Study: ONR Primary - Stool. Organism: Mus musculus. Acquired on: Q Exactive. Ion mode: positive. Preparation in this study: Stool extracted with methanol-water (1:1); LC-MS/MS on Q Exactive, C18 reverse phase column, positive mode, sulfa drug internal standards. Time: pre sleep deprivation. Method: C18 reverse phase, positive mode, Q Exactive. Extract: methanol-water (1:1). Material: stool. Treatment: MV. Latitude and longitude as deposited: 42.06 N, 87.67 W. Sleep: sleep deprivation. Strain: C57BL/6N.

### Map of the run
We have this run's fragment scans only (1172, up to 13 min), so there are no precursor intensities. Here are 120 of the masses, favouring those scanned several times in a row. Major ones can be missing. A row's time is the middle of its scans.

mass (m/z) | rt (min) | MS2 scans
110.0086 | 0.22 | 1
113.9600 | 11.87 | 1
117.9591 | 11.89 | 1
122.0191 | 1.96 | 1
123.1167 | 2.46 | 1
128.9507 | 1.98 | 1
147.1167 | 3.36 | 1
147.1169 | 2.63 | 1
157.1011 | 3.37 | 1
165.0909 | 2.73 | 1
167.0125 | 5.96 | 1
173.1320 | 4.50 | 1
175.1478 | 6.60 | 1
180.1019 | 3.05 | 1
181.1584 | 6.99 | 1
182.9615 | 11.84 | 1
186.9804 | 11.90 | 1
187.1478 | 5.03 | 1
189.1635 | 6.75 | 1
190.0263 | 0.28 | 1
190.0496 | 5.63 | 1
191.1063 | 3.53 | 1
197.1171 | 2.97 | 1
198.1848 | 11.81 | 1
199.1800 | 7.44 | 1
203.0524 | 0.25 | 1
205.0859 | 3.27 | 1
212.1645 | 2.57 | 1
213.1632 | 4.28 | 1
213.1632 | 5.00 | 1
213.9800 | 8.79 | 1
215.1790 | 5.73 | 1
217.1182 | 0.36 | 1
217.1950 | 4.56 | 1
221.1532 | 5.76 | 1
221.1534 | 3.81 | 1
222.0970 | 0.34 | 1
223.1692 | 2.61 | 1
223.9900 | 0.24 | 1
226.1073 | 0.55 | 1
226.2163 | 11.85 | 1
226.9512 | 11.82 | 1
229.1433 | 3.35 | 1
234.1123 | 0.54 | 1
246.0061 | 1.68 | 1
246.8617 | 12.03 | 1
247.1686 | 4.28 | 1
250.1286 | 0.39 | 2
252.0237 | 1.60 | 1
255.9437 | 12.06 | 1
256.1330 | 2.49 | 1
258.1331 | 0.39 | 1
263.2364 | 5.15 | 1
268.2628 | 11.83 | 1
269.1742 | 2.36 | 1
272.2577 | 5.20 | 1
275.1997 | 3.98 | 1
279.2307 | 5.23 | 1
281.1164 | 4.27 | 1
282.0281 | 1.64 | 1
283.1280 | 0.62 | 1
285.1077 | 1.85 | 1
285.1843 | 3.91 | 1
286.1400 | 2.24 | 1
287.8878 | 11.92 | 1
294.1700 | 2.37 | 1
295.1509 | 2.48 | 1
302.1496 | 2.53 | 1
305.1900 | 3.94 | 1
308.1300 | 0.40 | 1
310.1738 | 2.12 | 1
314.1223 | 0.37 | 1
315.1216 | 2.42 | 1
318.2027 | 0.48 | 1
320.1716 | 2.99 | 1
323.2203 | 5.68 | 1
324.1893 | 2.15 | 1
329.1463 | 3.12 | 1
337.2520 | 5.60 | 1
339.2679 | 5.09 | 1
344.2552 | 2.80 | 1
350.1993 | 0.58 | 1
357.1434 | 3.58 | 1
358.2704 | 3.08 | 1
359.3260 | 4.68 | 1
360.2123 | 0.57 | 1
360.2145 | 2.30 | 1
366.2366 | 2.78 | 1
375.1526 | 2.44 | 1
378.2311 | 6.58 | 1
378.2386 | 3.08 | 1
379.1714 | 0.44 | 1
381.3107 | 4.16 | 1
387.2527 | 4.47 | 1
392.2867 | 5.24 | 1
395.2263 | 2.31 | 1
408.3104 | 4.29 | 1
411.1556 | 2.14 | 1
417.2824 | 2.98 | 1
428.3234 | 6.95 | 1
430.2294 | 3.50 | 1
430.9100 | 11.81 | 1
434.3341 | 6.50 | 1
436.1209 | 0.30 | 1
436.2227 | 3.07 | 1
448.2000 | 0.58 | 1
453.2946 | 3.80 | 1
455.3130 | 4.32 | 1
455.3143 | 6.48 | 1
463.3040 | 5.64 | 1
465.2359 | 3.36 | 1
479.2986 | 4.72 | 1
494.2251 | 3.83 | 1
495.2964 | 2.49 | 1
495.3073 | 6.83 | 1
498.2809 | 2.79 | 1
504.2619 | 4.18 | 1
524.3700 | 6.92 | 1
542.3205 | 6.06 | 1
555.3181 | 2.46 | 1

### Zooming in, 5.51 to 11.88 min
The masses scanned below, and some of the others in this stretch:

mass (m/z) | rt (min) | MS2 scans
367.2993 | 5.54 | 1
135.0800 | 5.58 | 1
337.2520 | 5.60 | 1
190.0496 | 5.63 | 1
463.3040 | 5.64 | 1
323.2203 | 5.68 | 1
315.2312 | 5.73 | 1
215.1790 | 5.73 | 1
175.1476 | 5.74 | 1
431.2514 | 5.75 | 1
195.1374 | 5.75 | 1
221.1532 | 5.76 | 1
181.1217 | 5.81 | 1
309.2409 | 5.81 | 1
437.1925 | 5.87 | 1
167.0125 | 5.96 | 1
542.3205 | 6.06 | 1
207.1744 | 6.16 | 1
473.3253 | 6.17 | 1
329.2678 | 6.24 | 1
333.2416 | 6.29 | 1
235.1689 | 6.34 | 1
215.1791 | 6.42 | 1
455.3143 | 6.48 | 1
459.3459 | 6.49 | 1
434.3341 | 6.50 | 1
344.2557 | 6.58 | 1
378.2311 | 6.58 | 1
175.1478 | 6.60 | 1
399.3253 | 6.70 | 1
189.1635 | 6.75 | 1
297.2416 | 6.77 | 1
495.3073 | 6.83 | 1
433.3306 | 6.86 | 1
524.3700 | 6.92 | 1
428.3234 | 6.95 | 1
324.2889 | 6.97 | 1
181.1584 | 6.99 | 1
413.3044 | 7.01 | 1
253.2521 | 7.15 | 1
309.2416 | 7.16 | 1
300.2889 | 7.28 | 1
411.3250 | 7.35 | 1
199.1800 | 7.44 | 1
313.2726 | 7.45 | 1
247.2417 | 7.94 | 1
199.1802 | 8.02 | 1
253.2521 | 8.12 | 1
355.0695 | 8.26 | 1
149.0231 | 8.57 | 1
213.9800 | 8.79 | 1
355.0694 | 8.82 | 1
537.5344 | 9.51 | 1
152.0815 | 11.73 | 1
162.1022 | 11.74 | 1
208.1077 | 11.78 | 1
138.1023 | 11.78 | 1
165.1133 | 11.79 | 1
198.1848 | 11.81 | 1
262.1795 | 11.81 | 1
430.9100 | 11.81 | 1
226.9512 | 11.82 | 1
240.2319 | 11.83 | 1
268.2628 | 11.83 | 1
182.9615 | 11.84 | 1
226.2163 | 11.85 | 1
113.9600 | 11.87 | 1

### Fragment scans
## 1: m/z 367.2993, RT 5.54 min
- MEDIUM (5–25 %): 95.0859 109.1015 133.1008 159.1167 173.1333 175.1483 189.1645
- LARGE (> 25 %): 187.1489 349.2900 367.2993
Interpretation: Composition C26H39O+; not identified further. Class: Steroids and steroid derivatives.
Candidates for C26H42O3 [M+H-2H2O]+, with the chance of each:
  CCC(=O)CCC(C)C1CCC2C3C(O)C=C4CC(O)CCC4(C)C3CCC12C (in silico) 0.11
  CC12CCC(O)CC1=CCC1C2CCC2(C)C(CCCC3(O)CCOC3)CCC12 0.05
  C=CC(=O)CCC(C)C1CCC2C3CC(O)C4CC(O)CCC4(C)C3CCC12C (in silico) 0.03
  something else 0.81
Peaks:
  95.0859: C7H11+
  109.1015: C8H13+
  133.1008: C10H13+
  159.1167: C12H15+
  173.1333: C13H17+
  175.1483: C13H19+
  187.1489: C14H19+
  189.1645: C14H21+
  349.2900: C26H37+ (H2O lost)
  367.2993: C26H39O+ precursor

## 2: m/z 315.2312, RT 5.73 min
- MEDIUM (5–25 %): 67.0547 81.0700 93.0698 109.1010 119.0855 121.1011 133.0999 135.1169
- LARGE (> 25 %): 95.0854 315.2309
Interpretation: Composition C21H31O2+; not identified further.
Candidates for C21H30O2 [M+H]+, with the chance of each:
  16-Dehydropregnenolone, CC(=O)C1=CCC2C3CC=C4CC(O)CCC4(C)C3CCC12C 0.25
  something else 0.75
Peaks:
  67.0547: C5H7+
  81.0700: C6H9+
  93.0698: C7H9+
  95.0854: C7H11+
  109.1010: C8H13+
  119.0855: C9H11+
  121.1011: C9H13+
  135.1169: C10H15+
  315.2309: C21H31O2+ precursor

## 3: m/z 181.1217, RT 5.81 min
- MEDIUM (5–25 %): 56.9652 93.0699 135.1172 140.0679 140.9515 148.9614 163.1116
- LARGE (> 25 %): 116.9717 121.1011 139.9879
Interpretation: Likely Dihydroactinidiolide, CC1(C)CCCC2(C)OC(=O)C=C12 (C11H16O2, [M+H]+). Much of the strong signal is not assigned to this ion.

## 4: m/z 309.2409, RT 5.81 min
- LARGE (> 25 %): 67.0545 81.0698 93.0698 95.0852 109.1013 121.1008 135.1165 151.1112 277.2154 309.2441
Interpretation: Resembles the [M+H]+ spectrum of FA 18:3;O (m/z 295.2268); the precursor differs by +CH2. So [M+H]+ of C19H32O3. Suggests one more CH2 (methylated form or homolog). Treat the relationship as a lead only.
Peaks:
  67.0545: C5H7+
  81.0698: C6H9+
  93.0698: C7H9+
  95.0852: C7H11+
  109.1013: C8H13+
  121.1008: C9H13+
  135.1165: C10H15+
  151.1112: C10H15O+
  277.2154: C18H29O2+ (CH4O lost)
  309.2441: C19H33O3+ precursor

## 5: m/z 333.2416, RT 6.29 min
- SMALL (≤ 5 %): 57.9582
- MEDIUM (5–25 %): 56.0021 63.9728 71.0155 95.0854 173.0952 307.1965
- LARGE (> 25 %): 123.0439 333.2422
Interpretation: Composition C21H33O3+; not identified further.
Candidates for C21H32O3 [M+H]+, with the chance of each:
  CC1(C)CCCC2(C)C1CCC(C)(O)C2Cc1ccc(O)c(O)c1 0.17
  CC1(C)CCCC2(C)C1CCC(C)(O)C2Cc1ccc(O)cc1O 0.08
  CC1(C)CCCC2(C)C1CCC(C)(O)C2Cc1cc(O)ccc1O 0.07
  something else 0.68
Peaks:
  95.0854: C7H11+
  123.0439: C7H7O2+
  173.0952: C12H13O+
  333.2422: C21H33O3+ precursor

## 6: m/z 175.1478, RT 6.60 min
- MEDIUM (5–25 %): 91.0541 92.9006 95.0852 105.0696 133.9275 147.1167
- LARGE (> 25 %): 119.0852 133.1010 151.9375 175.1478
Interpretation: Composition C13H19+; not identified further.
Peaks:
  91.0541: C7H7+ (C6H12 lost)
  95.0852: C7H11+ (C6H8 lost)
  105.0696: C8H9+ (C5H10 lost)
  119.0852: C9H11+ (C4H8 lost)
  133.1010: C10H13+ (C3H6 lost)
  147.1167: C11H15+ (C2H4 lost)
  175.1478: C13H19+ precursor

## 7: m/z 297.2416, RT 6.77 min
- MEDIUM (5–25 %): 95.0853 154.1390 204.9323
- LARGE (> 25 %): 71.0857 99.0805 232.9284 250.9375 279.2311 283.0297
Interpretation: Composition C18H33O3+; not identified further. A better scan would help confirm this. Much of the strong signal is not assigned to this ion.

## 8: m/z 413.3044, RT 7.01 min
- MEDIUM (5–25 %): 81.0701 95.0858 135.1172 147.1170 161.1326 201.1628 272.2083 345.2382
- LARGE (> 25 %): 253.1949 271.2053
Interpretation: Composition C27H41O3+; not identified further.
Candidates for C27H40O3 [M+H]+, with the chance of each:
  C=C1CCC2(OC1)OC1CC3C4CC=C5CCCC(O)C5(C)C4CCC3(C)C1C2C 0.07
  C=C1CCC2(OC1)OC1CC3C4CCC5CC(=O)CCC5(C)C4CCC3(C)C1C2C (in silico) 0.06
  C=C1CCC2(OC1)OC1CC3C4CC(=O)C5CCCCC5(C)C4CCC3(C)C1C2C 0.03
  something else 0.84
Peaks:
  81.0701: C6H9+
  95.0858: C7H11+
  135.1172: C10H15+
  147.1170: C11H15+
  161.1326: C12H17+
  201.1628: C15H21+
  253.1949: C19H25+
  271.2053: C19H27O+

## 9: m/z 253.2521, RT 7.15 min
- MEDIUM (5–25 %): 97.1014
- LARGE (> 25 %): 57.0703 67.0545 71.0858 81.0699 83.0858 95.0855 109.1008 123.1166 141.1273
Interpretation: Composition C17H33O+; not identified further. Class: Fatty Acyls.
Peaks:
  57.0703: C4H9+
  67.0545: C5H7+
  71.0858: C5H11+
  81.0699: C6H9+
  83.0858: C6H11+
  95.0855: C7H11+
  97.1014: C7H13+
  109.1008: C8H13+
  123.1166: C9H15+
  141.1273: C9H17O+

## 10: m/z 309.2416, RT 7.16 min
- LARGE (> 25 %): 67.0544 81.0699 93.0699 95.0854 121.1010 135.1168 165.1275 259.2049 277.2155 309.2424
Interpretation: Composition C19H33O3+; not identified further. Class: Fatty Acyls.
Peaks:
  67.0544: C5H7+
  81.0699: C6H9+
  93.0699: C7H9+
  95.0854: C7H11+
  121.1010: C9H13+
  135.1168: C10H15+
  165.1275: C11H17O+
  259.2049: C18H27O+
  277.2155: C18H29O2+ (CH4O lost)
  309.2424: C19H33O3+ precursor

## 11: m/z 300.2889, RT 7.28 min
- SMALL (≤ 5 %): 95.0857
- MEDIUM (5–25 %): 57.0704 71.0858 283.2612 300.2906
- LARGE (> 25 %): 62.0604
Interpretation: Neutral formula C18H37NO2 ([M+H]+); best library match Palmitoylethanolamide, SMILES CCCCCCCCCCCCCCCC(=O)NCCO. Chain isomers are possible. Class: Organic acids and derivatives / Carboximidic acids and derivatives.
Peaks:
  57.0704: C4H9+
  62.0604: C2H8NO+
  71.0858: C5H11+
  95.0857: C7H11+
  300.2906: C18H38NO2+ precursor

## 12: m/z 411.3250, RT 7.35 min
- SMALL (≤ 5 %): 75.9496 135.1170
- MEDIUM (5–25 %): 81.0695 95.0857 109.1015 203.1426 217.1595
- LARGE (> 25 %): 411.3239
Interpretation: Composition C28H43O2+; not identified further.
Peaks:
  81.0695: C6H9+
  95.0857: C7H11+
  109.1015: C8H13+
  135.1170: C10H15+
  203.1426: C14H19O+
  217.1595: C15H21O+
  411.3239: C28H43O2+ precursor

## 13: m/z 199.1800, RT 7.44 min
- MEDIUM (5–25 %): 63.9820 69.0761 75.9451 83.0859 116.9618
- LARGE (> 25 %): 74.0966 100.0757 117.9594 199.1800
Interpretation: Likely formula C11H22N2O ([M+H]+, ion C11H23N2O+). Class: Organic carbonic acids and derivatives.
Candidates for C11H22N2O [M+H]+, with the chance of each:
  3-cyclohexyl-1,1-diethylurea, CCN(CC)C(=O)NC1CCCCC1 0.20
  something else 0.80
Peaks:
  74.0966: C4H12N+
  83.0859: C6H11+
  100.0757: C5H10NO+ (C6H13N lost)
  199.1800: C11H23N2O+ precursor

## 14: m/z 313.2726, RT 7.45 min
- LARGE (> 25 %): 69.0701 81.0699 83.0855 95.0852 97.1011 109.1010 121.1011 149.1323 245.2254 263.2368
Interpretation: Composition C19H37O3+; not identified further. Class: Fatty Acyls.
Peaks:
  69.0701: C5H9+
  81.0699: C6H9+
  83.0855: C6H11+
  95.0852: C7H11+
  97.1011: C7H13+
  109.1010: C8H13+
  121.1011: C9H13+
  149.1323: C11H17+
  245.2254: C18H29+
  263.2368: C18H31O+

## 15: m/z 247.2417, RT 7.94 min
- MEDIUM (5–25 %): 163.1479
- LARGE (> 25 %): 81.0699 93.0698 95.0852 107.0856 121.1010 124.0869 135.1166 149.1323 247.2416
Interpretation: Composition C18H31+; not identified further.
Peaks:
  81.0699: C6H9+
  93.0698: C7H9+
  95.0852: C7H11+
  107.0856: C8H11+
  121.1010: C9H13+
  135.1166: C10H15+
  149.1323: C11H17+ (C7H14 lost)
  163.1479: C12H19+ (C6H12 lost)
  247.2416: C18H31+ precursor

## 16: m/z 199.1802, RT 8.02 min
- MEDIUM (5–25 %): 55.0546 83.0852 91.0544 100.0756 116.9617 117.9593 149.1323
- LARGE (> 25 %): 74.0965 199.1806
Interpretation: Likely formula C11H22N2O ([M+H]+, ion C11H23N2O+). Class: Organic carbonic acids and derivatives.
Candidates for C11H22N2O [M+H]+, with the chance of each:
  3-cyclohexyl-1,1-diethylurea, CCN(CC)C(=O)NC1CCCCC1 0.20
  something else 0.80
Peaks:
  55.0546: C4H7+
  74.0965: C4H12N+
  83.0852: C6H11+
  91.0544: C7H7+
  100.0756: C5H10NO+ (C6H13N lost)
  199.1806: C11H23N2O+ precursor

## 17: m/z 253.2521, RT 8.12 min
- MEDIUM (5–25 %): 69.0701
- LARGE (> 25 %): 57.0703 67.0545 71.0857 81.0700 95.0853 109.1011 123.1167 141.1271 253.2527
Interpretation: Composition C17H33O+; not identified further. Class: Fatty Acyls.
Peaks:
  57.0703: C4H9+
  67.0545: C5H7+
  69.0701: C5H9+
  71.0857: C5H11+
  81.0700: C6H9+
  95.0853: C7H11+
  109.1011: C8H13+
  123.1167: C9H15+
  141.1271: C9H17O+
  253.2527: C17H33O+ precursor

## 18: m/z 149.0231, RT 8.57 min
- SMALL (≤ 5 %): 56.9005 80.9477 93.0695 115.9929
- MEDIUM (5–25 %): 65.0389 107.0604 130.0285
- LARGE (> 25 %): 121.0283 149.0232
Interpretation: Composition C8H5O3+; not identified further.
Peaks:
  65.0389: C5H5+ (C3O3 lost)
  121.0283: C7H5O2+ (CO lost)
  149.0232: C8H5O3+ precursor

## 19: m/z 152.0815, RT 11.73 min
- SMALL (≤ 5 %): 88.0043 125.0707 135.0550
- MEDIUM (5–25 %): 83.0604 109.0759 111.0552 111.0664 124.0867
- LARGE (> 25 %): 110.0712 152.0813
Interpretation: Composition C7H10N3O+; not identified further.
Peaks:
  83.0604: C4H7N2+ (C3H3NO lost)
  109.0759: C6H9N2+ (HNCO lost)
  110.0712: C5H8N3+ (C2H2O lost)
  111.0552: C5H7N2O+ (C2H3N lost)
  124.0867: C6H10N3+ (CO lost)
  125.0707: C6H9N2O+ (HCN lost)
  135.0550: C7H7N2O+ (NH3 lost)
  152.0813: C7H10N3O+ precursor

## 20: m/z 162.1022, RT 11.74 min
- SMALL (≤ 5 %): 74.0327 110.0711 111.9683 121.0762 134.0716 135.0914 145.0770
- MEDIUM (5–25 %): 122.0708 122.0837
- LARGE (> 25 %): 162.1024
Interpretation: Likely formula C9H11N3 ([M+H]+, ion C9H12N3+).
Peaks:
  110.0711: C5H8N3+ (C4H4 lost)
  121.0762: C7H9N2+ (C2H3N lost)
  122.0708: C6H8N3+ (C3H4 lost)
  122.0837: C7H10N2+•
  134.0716: C7H8N3+ (C2H4 lost)
  135.0914: C8H11N2+ (HCN lost)
  162.1024: C9H12N3+ precursor

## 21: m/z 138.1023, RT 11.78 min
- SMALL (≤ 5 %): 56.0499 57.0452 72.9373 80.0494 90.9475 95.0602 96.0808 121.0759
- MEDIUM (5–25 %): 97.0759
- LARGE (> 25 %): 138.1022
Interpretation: Composition C7H12N3+; not identified further.
Peaks:
  56.0499: C3H6N+ (C4H6N2 lost)
  57.0452: C2H5N2+ (C5H7N lost)
  80.0494: C5H6N+ (C2H6N2 lost)
  95.0602: C5H7N2+ (C2H5N lost)
  96.0808: C6H10N+ (CH2N2 lost)
  97.0759: C5H9N2+ (C2H3N lost)
  121.0759: C7H9N2+ (NH3 lost)
  138.1022: C7H12N3+ precursor

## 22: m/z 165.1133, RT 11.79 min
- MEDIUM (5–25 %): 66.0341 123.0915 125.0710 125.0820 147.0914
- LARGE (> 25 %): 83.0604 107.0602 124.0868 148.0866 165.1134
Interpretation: Composition C8H13N4+; not identified further.
Peaks:
  66.0341: C4H4N+ (C4H9N3 lost)
  83.0604: C4H7N2+ (C4H6N2 lost)
  107.0602: C6H7N2+ (C2H6N2 lost)
  123.0915: C7H11N2+ (CH2N2 lost)
  124.0868: C6H10N3+ (C2H3N lost)
  125.0820: C5H9N4+ (C3H4 lost)
  148.0866: C8H10N3+ (NH3 lost)
  165.1134: C8H13N4+ precursor

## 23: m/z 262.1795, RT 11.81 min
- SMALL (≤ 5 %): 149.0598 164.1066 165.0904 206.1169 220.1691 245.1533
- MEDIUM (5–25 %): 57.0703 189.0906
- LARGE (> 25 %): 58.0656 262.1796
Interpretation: Composition C16H24NO2+; not identified further.
Peaks:
  57.0703: C4H9+
  58.0656: C3H8N+
  149.0598: C9H9O2+
  164.1066: C10H14NO+ (C6H10O lost)
  189.0906: C12H13O2+ (C4H11N lost)
  206.1169: C12H16NO2+ (C4H8 lost)
  245.1533: C16H21O2+ (NH3 lost)
  262.1796: C16H24NO2+ precursor

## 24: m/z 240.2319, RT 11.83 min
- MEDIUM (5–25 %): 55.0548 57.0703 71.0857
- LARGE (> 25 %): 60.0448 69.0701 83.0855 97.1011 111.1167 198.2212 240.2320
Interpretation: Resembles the [M+H-H2O]+ spectrum of N-(10-hydroxy-10-methylundecyl)acetamide (CC(=O)NCCCCCCCCCC(C)(C)O, m/z 226.2165); the precursor differs by +CH2. Ion formula C15H30NO+. Probably one more CH2 (methylated form or homolog); the site is not known. The formula is firmer than the structure.
Peaks:
  55.0548: C4H7+
  57.0703: C4H9+
  60.0448: C2H6NO+
  69.0701: C5H9+
  71.0857: C5H11+
  83.0855: C6H11+
  97.1011: C7H13+
  111.1167: C8H15+
  198.2212: C13H28N+ (C2H2O lost)
  240.2320: C15H30NO+ precursor

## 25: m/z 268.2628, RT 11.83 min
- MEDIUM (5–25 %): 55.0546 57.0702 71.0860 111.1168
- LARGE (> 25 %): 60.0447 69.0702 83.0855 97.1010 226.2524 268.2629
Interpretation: Tentative composition C17H34NO+.
Peaks:
  55.0546: C4H7+
  57.0702: C4H9+
  60.0447: C2H6NO+
  69.0702: C5H9+
  71.0860: C5H11+
  83.0855: C6H11+
  97.1010: C7H13+
  111.1168: C8H15+
  226.2524: C15H32N+ (C2H2O lost)
  268.2629: C17H34NO+ precursor

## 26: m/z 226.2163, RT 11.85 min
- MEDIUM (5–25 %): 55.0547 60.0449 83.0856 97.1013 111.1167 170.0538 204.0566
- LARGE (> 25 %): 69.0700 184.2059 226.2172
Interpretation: Composition C14H28NO+; not identified further.
Peaks:
  55.0547: C4H7+
  60.0449: C2H6NO+
  69.0700: C5H9+
  83.0856: C6H11+
  97.1013: C7H13+
  111.1167: C8H15+
  184.2059: C12H26N+ (C2H2O lost)
  226.2172: C14H28NO+ precursor

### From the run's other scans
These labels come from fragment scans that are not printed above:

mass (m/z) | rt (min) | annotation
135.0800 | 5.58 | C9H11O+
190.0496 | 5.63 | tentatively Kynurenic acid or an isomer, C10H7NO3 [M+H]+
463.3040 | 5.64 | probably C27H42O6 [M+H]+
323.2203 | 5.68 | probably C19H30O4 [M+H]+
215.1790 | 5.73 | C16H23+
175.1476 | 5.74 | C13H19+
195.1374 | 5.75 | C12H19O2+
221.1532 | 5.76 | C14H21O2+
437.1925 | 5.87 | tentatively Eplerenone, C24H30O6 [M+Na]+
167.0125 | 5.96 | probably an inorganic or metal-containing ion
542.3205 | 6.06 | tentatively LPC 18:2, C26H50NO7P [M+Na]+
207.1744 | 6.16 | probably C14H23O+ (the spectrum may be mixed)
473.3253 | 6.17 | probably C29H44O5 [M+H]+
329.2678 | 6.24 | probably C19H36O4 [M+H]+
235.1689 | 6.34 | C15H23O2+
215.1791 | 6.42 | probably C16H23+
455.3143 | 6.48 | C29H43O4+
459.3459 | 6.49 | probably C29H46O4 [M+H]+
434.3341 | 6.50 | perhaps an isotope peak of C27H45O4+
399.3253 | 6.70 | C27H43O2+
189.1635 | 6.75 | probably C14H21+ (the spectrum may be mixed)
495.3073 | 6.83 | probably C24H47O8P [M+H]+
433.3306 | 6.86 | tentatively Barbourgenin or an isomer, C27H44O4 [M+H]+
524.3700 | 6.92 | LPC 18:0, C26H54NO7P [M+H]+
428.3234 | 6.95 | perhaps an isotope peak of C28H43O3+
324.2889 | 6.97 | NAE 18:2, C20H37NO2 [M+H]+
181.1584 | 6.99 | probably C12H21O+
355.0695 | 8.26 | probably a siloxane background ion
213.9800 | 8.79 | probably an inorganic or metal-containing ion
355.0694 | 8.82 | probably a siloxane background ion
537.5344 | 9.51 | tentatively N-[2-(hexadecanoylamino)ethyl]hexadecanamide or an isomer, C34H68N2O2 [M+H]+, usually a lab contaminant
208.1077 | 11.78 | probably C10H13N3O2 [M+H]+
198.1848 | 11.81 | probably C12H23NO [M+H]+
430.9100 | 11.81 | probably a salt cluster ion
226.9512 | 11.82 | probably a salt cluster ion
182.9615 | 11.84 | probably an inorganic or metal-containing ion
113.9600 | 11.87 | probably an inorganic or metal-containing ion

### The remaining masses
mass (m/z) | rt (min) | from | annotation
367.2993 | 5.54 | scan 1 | C26H39O+
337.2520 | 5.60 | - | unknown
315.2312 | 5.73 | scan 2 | C21H31O2+
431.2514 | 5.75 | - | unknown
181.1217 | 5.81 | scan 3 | likely Dihydroactinidiolide, C11H16O2 [M+H]+ (the spectrum may be mixed)
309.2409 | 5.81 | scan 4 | probably C19H32O3 [M+H]+
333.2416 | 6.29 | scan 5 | C21H33O3+
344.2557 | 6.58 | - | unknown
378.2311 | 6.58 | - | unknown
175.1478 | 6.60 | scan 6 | C13H19+
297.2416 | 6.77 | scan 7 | probably C18H33O3+ (the spectrum may be mixed)
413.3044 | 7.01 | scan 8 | C27H41O3+
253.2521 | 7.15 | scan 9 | C17H33O+
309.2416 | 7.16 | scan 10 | C19H33O3+
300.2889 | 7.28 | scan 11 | putatively Palmitoylethanolamide or an isomer, C18H37NO2 [M+H]+
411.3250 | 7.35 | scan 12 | C28H43O2+
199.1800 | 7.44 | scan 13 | probably C11H22N2O [M+H]+
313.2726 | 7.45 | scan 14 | C19H37O3+
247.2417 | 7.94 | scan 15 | C18H31+
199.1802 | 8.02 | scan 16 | probably C11H22N2O [M+H]+
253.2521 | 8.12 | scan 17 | C17H33O+
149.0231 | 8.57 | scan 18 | C8H5O3+
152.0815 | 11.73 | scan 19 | C7H10N3O+
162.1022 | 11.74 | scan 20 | probably C9H11N3 [M+H]+
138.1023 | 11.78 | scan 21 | C7H12N3+
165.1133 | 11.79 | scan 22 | C8H13N4+
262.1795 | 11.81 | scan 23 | C16H24NO2+
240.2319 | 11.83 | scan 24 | C15H30NO+
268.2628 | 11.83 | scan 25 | tentatively C17H34NO+
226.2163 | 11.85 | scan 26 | C14H28NO+